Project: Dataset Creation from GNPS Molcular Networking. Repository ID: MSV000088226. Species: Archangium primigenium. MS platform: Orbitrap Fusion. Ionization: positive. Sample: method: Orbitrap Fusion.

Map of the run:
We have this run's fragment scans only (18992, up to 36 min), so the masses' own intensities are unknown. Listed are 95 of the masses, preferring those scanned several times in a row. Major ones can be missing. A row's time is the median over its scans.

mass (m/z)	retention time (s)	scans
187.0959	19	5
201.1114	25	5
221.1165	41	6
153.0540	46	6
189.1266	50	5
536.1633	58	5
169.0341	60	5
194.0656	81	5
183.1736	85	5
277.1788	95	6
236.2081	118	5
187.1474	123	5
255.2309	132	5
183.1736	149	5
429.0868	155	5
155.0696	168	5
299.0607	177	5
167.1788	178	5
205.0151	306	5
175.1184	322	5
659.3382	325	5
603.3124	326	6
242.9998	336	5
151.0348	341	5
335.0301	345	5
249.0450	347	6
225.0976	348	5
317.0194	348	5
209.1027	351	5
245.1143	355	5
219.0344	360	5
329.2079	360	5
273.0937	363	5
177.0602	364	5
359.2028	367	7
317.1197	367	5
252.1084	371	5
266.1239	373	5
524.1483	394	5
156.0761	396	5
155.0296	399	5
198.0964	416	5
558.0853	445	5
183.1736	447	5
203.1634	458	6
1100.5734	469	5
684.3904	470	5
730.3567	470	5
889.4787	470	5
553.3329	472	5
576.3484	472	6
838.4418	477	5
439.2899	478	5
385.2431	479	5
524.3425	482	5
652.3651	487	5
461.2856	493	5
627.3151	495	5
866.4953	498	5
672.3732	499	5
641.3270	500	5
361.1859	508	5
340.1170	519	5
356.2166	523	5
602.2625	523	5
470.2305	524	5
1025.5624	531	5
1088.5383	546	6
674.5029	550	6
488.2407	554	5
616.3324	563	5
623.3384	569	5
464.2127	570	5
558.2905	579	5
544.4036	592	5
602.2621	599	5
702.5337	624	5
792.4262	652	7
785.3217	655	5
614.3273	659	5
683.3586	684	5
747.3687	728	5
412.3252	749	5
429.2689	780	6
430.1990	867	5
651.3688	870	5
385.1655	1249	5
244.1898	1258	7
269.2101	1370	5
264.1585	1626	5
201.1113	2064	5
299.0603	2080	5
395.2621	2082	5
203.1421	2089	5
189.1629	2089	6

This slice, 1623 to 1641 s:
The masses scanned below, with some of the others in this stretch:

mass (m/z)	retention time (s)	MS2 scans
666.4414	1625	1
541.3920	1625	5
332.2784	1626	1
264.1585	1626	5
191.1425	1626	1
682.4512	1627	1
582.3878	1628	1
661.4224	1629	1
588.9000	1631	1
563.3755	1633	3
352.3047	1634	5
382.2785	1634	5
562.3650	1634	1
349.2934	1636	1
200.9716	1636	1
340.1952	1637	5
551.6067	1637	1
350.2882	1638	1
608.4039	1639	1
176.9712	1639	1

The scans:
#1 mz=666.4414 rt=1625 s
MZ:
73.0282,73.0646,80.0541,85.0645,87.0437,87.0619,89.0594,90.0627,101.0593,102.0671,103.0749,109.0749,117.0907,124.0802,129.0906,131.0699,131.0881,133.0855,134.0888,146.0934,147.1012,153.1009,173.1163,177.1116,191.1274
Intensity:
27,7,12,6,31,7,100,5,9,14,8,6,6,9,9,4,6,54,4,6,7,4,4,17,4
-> Fragments with one fitting formula: 147.1012 C7H15O3+, 133.0855 C6H13O3+, 129.0906 C7H13O2+, 117.0907 C6H13O2+, 103.0749 C5H11O2+, 101.0593 C5H9O2+, 89.0594 C4H9O2+, 87.0437 C4H7O2+, 85.0645 C5H9O+, 73.0646 C4H9O+, 73.0282 C3H5O2+. Often a marker: 133.0855 (polyethylene glycol unit), 89.0594 (polyethylene glycol unit); isomers are possible.

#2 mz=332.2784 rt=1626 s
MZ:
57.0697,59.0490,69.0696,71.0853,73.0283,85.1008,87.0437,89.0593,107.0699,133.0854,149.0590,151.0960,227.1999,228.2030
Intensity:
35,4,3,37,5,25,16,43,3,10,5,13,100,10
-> Best ion formula, uncertain: C18H38NO4+. (p = 0.55).
Peak formulas, by exact mass:
- 57.0697: C4H9+
- 71.0853: C5H11+
- 73.0283: C3H5O2+
- 85.1008: C6H13+
- 87.0437: C4H7O2+
- 151.0960: C6H15O4+
- 227.1999: C14H27O2+

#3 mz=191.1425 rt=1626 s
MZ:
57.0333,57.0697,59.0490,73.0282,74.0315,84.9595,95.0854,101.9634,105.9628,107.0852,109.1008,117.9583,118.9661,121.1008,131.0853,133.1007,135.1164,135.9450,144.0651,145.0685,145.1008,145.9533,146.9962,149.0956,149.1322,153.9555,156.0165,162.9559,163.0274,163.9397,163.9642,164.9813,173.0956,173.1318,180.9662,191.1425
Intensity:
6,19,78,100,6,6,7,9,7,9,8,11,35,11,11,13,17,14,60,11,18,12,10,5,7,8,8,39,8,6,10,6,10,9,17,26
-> Best ion formula, uncertain: C13H19O+. Some main peaks are unassigned, so the spectrum may be mixed.

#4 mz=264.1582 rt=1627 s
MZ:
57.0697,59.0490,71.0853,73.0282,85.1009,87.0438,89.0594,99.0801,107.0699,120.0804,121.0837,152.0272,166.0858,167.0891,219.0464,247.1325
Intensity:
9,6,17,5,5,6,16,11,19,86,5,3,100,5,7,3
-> Tentatively 2-(4-methylpentanoylamino)-3-phenylpropanoic acid, CC(C)CCC(=O)NC(Cc1ccccc1)C(=O)O or a related isomer (C15H21NO3, [M+H]+). (p = 0.51).
Peak formulas, by exact mass:
- 57.0697: C4H9+
- 59.0490: C3H7O+
- 71.0853: C5H11+
- 73.0282: C3H5O2+
- 85.1009: C6H13+
- 87.0438: C4H7O2+
- 99.0801: C6H11O+
- 107.0699: C4H11O3+
- 120.0804: C8H10N+
- 166.0858: C9H12NO2+ loss of C6H10O

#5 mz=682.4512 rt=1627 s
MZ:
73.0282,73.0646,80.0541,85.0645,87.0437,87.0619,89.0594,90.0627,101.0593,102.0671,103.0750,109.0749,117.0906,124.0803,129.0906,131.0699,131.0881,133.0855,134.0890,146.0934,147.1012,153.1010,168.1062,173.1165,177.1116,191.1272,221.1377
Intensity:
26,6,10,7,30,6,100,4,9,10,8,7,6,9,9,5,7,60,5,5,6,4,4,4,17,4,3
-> Fragments with one fitting formula: 147.1012 C7H15O3+, 133.0855 C6H13O3+, 129.0906 C7H13O2+, 117.0906 C6H13O2+, 103.0750 C5H11O2+, 101.0593 C5H9O2+, 89.0594 C4H9O2+, 87.0437 C4H7O2+, 85.0645 C5H9O+, 73.0646 C4H9O+, 73.0282 C3H5O2+. Often a marker: 133.0855 (polyethylene glycol unit), 89.0594 (polyethylene glycol unit); isomers are possible. Ranked ion formulas (unconfirmed): C37H64NO10+, score 0.09.

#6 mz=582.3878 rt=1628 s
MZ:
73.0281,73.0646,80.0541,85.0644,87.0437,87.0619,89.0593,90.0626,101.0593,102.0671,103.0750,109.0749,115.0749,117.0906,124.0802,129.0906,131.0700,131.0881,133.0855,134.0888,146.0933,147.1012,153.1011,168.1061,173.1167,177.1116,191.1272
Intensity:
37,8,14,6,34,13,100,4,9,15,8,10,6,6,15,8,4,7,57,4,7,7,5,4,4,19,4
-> Fragments with one fitting formula: 147.1012 C7H15O3+, 133.0855 C6H13O3+, 129.0906 C7H13O2+, 117.0906 C6H13O2+, 115.0749 C6H11O2+, 103.0750 C5H11O2+, 101.0593 C5H9O2+, 89.0593 C4H9O2+, 87.0437 C4H7O2+, 85.0644 C5H9O+, 73.0646 C4H9O+, 73.0281 C3H5O2+. Often a marker: 133.0855 (polyethylene glycol unit), 89.0593 (polyethylene glycol unit); isomers are possible.

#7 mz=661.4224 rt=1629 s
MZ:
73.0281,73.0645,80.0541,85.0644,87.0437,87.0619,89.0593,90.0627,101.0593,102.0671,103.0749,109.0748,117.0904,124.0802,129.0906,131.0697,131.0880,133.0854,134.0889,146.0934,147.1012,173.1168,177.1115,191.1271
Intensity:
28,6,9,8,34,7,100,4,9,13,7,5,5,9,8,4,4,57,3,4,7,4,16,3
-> Fragments with one fitting formula: 147.1012 C7H15O3+, 133.0854 C6H13O3+, 129.0906 C7H13O2+, 117.0904 C6H13O2+, 103.0749 C5H11O2+, 101.0593 C5H9O2+, 89.0593 C4H9O2+, 87.0437 C4H7O2+, 85.0644 C5H9O+, 73.0645 C4H9O+, 73.0281 C3H5O2+. Often a marker: 133.0854 (polyethylene glycol unit), 89.0593 (polyethylene glycol unit); isomers are possible.

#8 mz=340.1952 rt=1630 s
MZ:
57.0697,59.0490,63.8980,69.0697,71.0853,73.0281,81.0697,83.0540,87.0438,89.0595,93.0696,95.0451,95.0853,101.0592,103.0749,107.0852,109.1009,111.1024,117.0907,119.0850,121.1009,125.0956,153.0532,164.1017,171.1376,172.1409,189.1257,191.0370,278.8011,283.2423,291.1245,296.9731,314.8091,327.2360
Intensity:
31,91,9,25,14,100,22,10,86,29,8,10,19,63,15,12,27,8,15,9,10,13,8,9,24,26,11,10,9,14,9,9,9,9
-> Ion C14H30NO8+, likely [M+NH4]+ of C14H26O8; structure open. (p = 0.84).
Peak formulas, by exact mass:
- 57.0697: C4H9+
- 59.0490: C3H7O+
- 69.0697: C5H9+
- 71.0853: C5H11+
- 73.0281: C3H5O2+
- 81.0697: C6H9+
- 87.0438: C4H7O2+
- 89.0595: C4H9O2+
- 93.0696: C7H9+
- 95.0853: C7H11+
- 101.0592: C5H9O2+
- 103.0749: C5H11O2+
- 107.0852: C8H11+
- 109.1009: C8H13+
- 117.0907: C6H13O2+
- 119.0850: C9H11+
- 121.1009: C9H13+
- 125.0956: C8H13O+
- 153.0532: C8H9O3+
- 171.1376: C10H19O2+
- 189.1257: C13H17O+

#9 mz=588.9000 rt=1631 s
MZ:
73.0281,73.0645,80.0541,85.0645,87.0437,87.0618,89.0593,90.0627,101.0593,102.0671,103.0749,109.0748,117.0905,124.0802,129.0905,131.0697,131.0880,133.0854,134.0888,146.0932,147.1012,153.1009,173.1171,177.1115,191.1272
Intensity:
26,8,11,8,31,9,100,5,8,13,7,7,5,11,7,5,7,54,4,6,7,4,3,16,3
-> Fragments with one fitting formula: 147.1012 C7H15O3+, 133.0854 C6H13O3+, 129.0905 C7H13O2+, 103.0749 C5H11O2+, 101.0593 C5H9O2+, 89.0593 C4H9O2+, 87.0437 C4H7O2+, 85.0645 C5H9O+, 73.0645 C4H9O+, 73.0281 C3H5O2+. Often a marker: 133.0854 (polyethylene glycol unit), 89.0593 (polyethylene glycol unit); isomers are possible.

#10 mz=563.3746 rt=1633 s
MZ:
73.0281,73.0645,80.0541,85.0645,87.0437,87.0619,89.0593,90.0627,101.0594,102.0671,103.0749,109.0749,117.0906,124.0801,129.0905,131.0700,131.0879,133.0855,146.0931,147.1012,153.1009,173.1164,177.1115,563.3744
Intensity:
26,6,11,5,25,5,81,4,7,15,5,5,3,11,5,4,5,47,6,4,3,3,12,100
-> Ion C27H56NaO10+, likely [M+Na]+ of C27H56O10; structure open. This ion alone may not settle the call. (p = 0.90).
Peak formulas, by exact mass:
- 73.0281: C3H5O2+
- 73.0645: C4H9O+
- 85.0645: C5H9O+
- 87.0437: C4H7O2+
- 89.0593: C4H9O2+
- 101.0594: C5H9O2+
- 103.0749: C5H11O2+
- 117.0906: C6H13O2+
- 129.0905: C7H13O2+
- 131.0700: C6H11O3+
- 133.0855: C6H13O3+
- 147.1012: C7H15O3+
- 177.1115: C8H17O4+
- 563.3744: precursor

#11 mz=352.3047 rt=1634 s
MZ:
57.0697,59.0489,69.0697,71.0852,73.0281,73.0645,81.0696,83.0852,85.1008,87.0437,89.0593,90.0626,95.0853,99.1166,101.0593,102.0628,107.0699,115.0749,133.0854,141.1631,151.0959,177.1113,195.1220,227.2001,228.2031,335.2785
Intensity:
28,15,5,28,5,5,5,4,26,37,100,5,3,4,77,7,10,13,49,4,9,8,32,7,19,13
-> Tentatively 2-[2-[2-(2-decoxyethoxy)ethoxy]ethoxy]ethanol, CCCCCCCCCCOCCOCCOCCOCCO or a related isomer (C18H38O5, [M+NH4]+). (p = 0.51).
Peak formulas, by exact mass:
- 57.0697: C4H9+
- 59.0489: C3H7O+
- 69.0697: C5H9+
- 71.0852: C5H11+
- 73.0281: C3H5O2+
- 73.0645: C4H9O+
- 81.0696: C6H9+
- 83.0852: C6H11+
- 85.1008: C6H13+
- 87.0437: C4H7O2+
- 101.0593: C5H9O2+
- 107.0699: C4H11O3+
- 115.0749: C6H11O2+
- 141.1631: C10H21+
- 151.0959: C6H15O4+
- 195.1220: C8H19O5+
- 335.2785: C18H39O5+ loss of NH3

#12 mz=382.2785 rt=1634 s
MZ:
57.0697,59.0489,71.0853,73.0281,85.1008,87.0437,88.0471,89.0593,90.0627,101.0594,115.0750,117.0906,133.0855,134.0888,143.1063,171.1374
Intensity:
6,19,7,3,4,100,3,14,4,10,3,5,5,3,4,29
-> Ion C18H40NO7+, likely [M+NH4]+ of C18H36O7; structure open. (p = 0.88).
Peak formulas, by exact mass:
- 57.0697: C4H9+
- 59.0489: C3H7O+
- 71.0853: C5H11+
- 87.0437: C4H7O2+
- 89.0593: C4H9O2+
- 101.0594: C5H9O2+
- 117.0906: C6H13O2+
- 133.0855: C6H13O3+
- 143.1063: C8H15O2+
- 171.1374: C10H19O2+

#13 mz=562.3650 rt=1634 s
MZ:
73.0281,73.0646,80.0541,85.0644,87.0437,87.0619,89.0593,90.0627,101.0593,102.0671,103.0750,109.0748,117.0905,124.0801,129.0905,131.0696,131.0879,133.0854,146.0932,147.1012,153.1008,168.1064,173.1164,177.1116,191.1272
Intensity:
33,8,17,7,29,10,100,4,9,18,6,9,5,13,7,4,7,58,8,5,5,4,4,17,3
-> Fragments with one fitting formula: 147.1012 C7H15O3+, 133.0854 C6H13O3+, 129.0905 C7H13O2+, 103.0750 C5H11O2+, 101.0593 C5H9O2+, 89.0593 C4H9O2+, 87.0437 C4H7O2+, 85.0644 C5H9O+, 73.0646 C4H9O+, 73.0281 C3H5O2+. Often a marker: 133.0854 (polyethylene glycol unit), 89.0593 (polyethylene glycol unit); isomers are possible.

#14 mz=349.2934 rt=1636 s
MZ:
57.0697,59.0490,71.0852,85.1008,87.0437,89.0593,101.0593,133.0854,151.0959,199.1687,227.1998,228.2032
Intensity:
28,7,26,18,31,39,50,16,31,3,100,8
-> Best ion formula, uncertain: C19H41O5+. (p = 0.84).
Peak formulas, by exact mass:
- 57.0697: C4H9+
- 59.0490: C3H7O+
- 71.0852: C5H11+
- 85.1008: C6H13+
- 87.0437: C4H7O2+
- 101.0593: C5H9O2+
- 151.0959: C6H15O4+

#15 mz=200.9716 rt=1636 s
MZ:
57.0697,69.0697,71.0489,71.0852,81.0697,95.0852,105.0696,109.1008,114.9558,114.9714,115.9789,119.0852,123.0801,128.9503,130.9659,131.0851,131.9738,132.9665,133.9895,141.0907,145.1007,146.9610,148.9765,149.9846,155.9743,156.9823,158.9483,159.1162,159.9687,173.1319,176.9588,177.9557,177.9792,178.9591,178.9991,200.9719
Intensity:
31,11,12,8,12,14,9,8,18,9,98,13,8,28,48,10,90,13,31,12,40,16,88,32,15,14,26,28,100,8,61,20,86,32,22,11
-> Reads as inorganic or metal-containing ion. (p = 0.80)

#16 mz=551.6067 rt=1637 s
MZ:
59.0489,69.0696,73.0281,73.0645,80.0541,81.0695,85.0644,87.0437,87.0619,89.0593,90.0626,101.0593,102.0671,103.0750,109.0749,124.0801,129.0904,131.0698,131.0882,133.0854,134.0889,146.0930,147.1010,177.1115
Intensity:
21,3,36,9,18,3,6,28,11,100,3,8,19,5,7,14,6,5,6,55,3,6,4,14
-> Fragments with one fitting formula: 133.0854 C6H13O3+, 129.0904 C7H13O2+, 103.0750 C5H11O2+, 101.0593 C5H9O2+, 89.0593 C4H9O2+, 87.0437 C4H7O2+, 85.0644 C5H9O+, 73.0645 C4H9O+, 73.0281 C3H5O2+, 59.0489 C3H7O+. Often a marker: 133.0854 (polyethylene glycol unit), 89.0593 (polyethylene glycol unit); isomers are possible.

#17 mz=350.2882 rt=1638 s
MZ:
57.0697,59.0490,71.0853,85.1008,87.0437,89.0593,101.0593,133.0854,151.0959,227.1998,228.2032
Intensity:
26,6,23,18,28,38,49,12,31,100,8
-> Ion C18H40NO5+, likely [M+NH4]+ of C18H36O5; structure open. (p = 0.91).
Chance of each structure for C18H36O5 [M+NH4]+:
- 2-[2-(2-hydroxyethoxy)ethoxy]ethyl dodecanoate, CCCCCCCCCCCC(=O)OCCOCCOCCO, p=0.23
- other, p=0.77
Peak formulas, by exact mass:
- 57.0697: C4H9+
- 59.0490: C3H7O+
- 71.0853: C5H11+
- 85.1008: C6H13+
- 87.0437: C4H7O2+
- 101.0593: C5H9O2+
- 151.0959: C6H15O4+

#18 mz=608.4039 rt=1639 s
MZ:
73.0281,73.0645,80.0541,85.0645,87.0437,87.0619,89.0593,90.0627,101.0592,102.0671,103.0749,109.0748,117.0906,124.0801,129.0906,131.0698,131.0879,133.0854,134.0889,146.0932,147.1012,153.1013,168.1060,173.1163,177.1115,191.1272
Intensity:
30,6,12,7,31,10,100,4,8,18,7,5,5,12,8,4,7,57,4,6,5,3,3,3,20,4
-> Fragments with one fitting formula: 147.1012 C7H15O3+, 133.0854 C6H13O3+, 129.0906 C7H13O2+, 117.0906 C6H13O2+, 103.0749 C5H11O2+, 101.0592 C5H9O2+, 89.0593 C4H9O2+, 87.0437 C4H7O2+, 85.0645 C5H9O+, 73.0645 C4H9O+, 73.0281 C3H5O2+. Often a marker: 133.0854 (polyethylene glycol unit), 89.0593 (polyethylene glycol unit); isomers are possible.

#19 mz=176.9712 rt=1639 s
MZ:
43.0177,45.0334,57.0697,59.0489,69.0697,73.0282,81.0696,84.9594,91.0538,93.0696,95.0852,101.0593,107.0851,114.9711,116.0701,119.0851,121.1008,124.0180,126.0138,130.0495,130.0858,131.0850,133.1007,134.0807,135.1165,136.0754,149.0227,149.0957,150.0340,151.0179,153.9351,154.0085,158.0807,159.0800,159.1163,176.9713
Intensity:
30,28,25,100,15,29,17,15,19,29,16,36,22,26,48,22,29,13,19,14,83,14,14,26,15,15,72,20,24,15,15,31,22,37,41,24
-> No confident match or formula.

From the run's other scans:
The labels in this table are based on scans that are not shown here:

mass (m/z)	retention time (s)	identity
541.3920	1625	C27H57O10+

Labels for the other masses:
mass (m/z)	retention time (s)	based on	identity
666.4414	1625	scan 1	unknown
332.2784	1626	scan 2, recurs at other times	tentatively C18H38NO4+ (perhaps background, or a peak's tail)
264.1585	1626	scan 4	tentatively 2-(4-methylpentanoylamino)-3-phenylpropanoic acid or an isomer, C15H21NO3 [M+H]+
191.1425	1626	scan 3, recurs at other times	tentatively C13H19O+ (the spectrum may be mixed) (perhaps background, or a peak's tail)
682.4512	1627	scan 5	unknown
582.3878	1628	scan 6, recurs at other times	unknown (perhaps background, or a peak's tail)
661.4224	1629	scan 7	unknown
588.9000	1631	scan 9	unknown
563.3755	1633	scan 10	probably C27H56O10 [M+Na]+
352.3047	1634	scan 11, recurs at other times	tentatively 2-[2-[2-(2-decoxyethoxy)ethoxy]ethoxy]ethanol or an isomer, C18H38O5 [M+NH4]+, usually a lab contaminant (perhaps background, or a peak's tail)
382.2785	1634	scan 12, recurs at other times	probably C18H36O7 [M+NH4]+ (perhaps background, or a peak's tail)
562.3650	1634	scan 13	unknown
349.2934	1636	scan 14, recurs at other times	tentatively C19H41O5+ (perhaps background, or a peak's tail)
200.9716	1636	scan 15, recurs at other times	probably an inorganic or metal-containing ion (perhaps background, or a peak's tail)
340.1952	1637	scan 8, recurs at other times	probably C14H26O8 [M+NH4]+ (perhaps background, or a peak's tail)
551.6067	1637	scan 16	unknown
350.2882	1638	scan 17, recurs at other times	probably C18H36O5 [M+NH4]+ (perhaps background, or a peak's tail)
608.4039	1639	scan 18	unknown
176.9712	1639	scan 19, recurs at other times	unknown (perhaps background, or a peak's tail)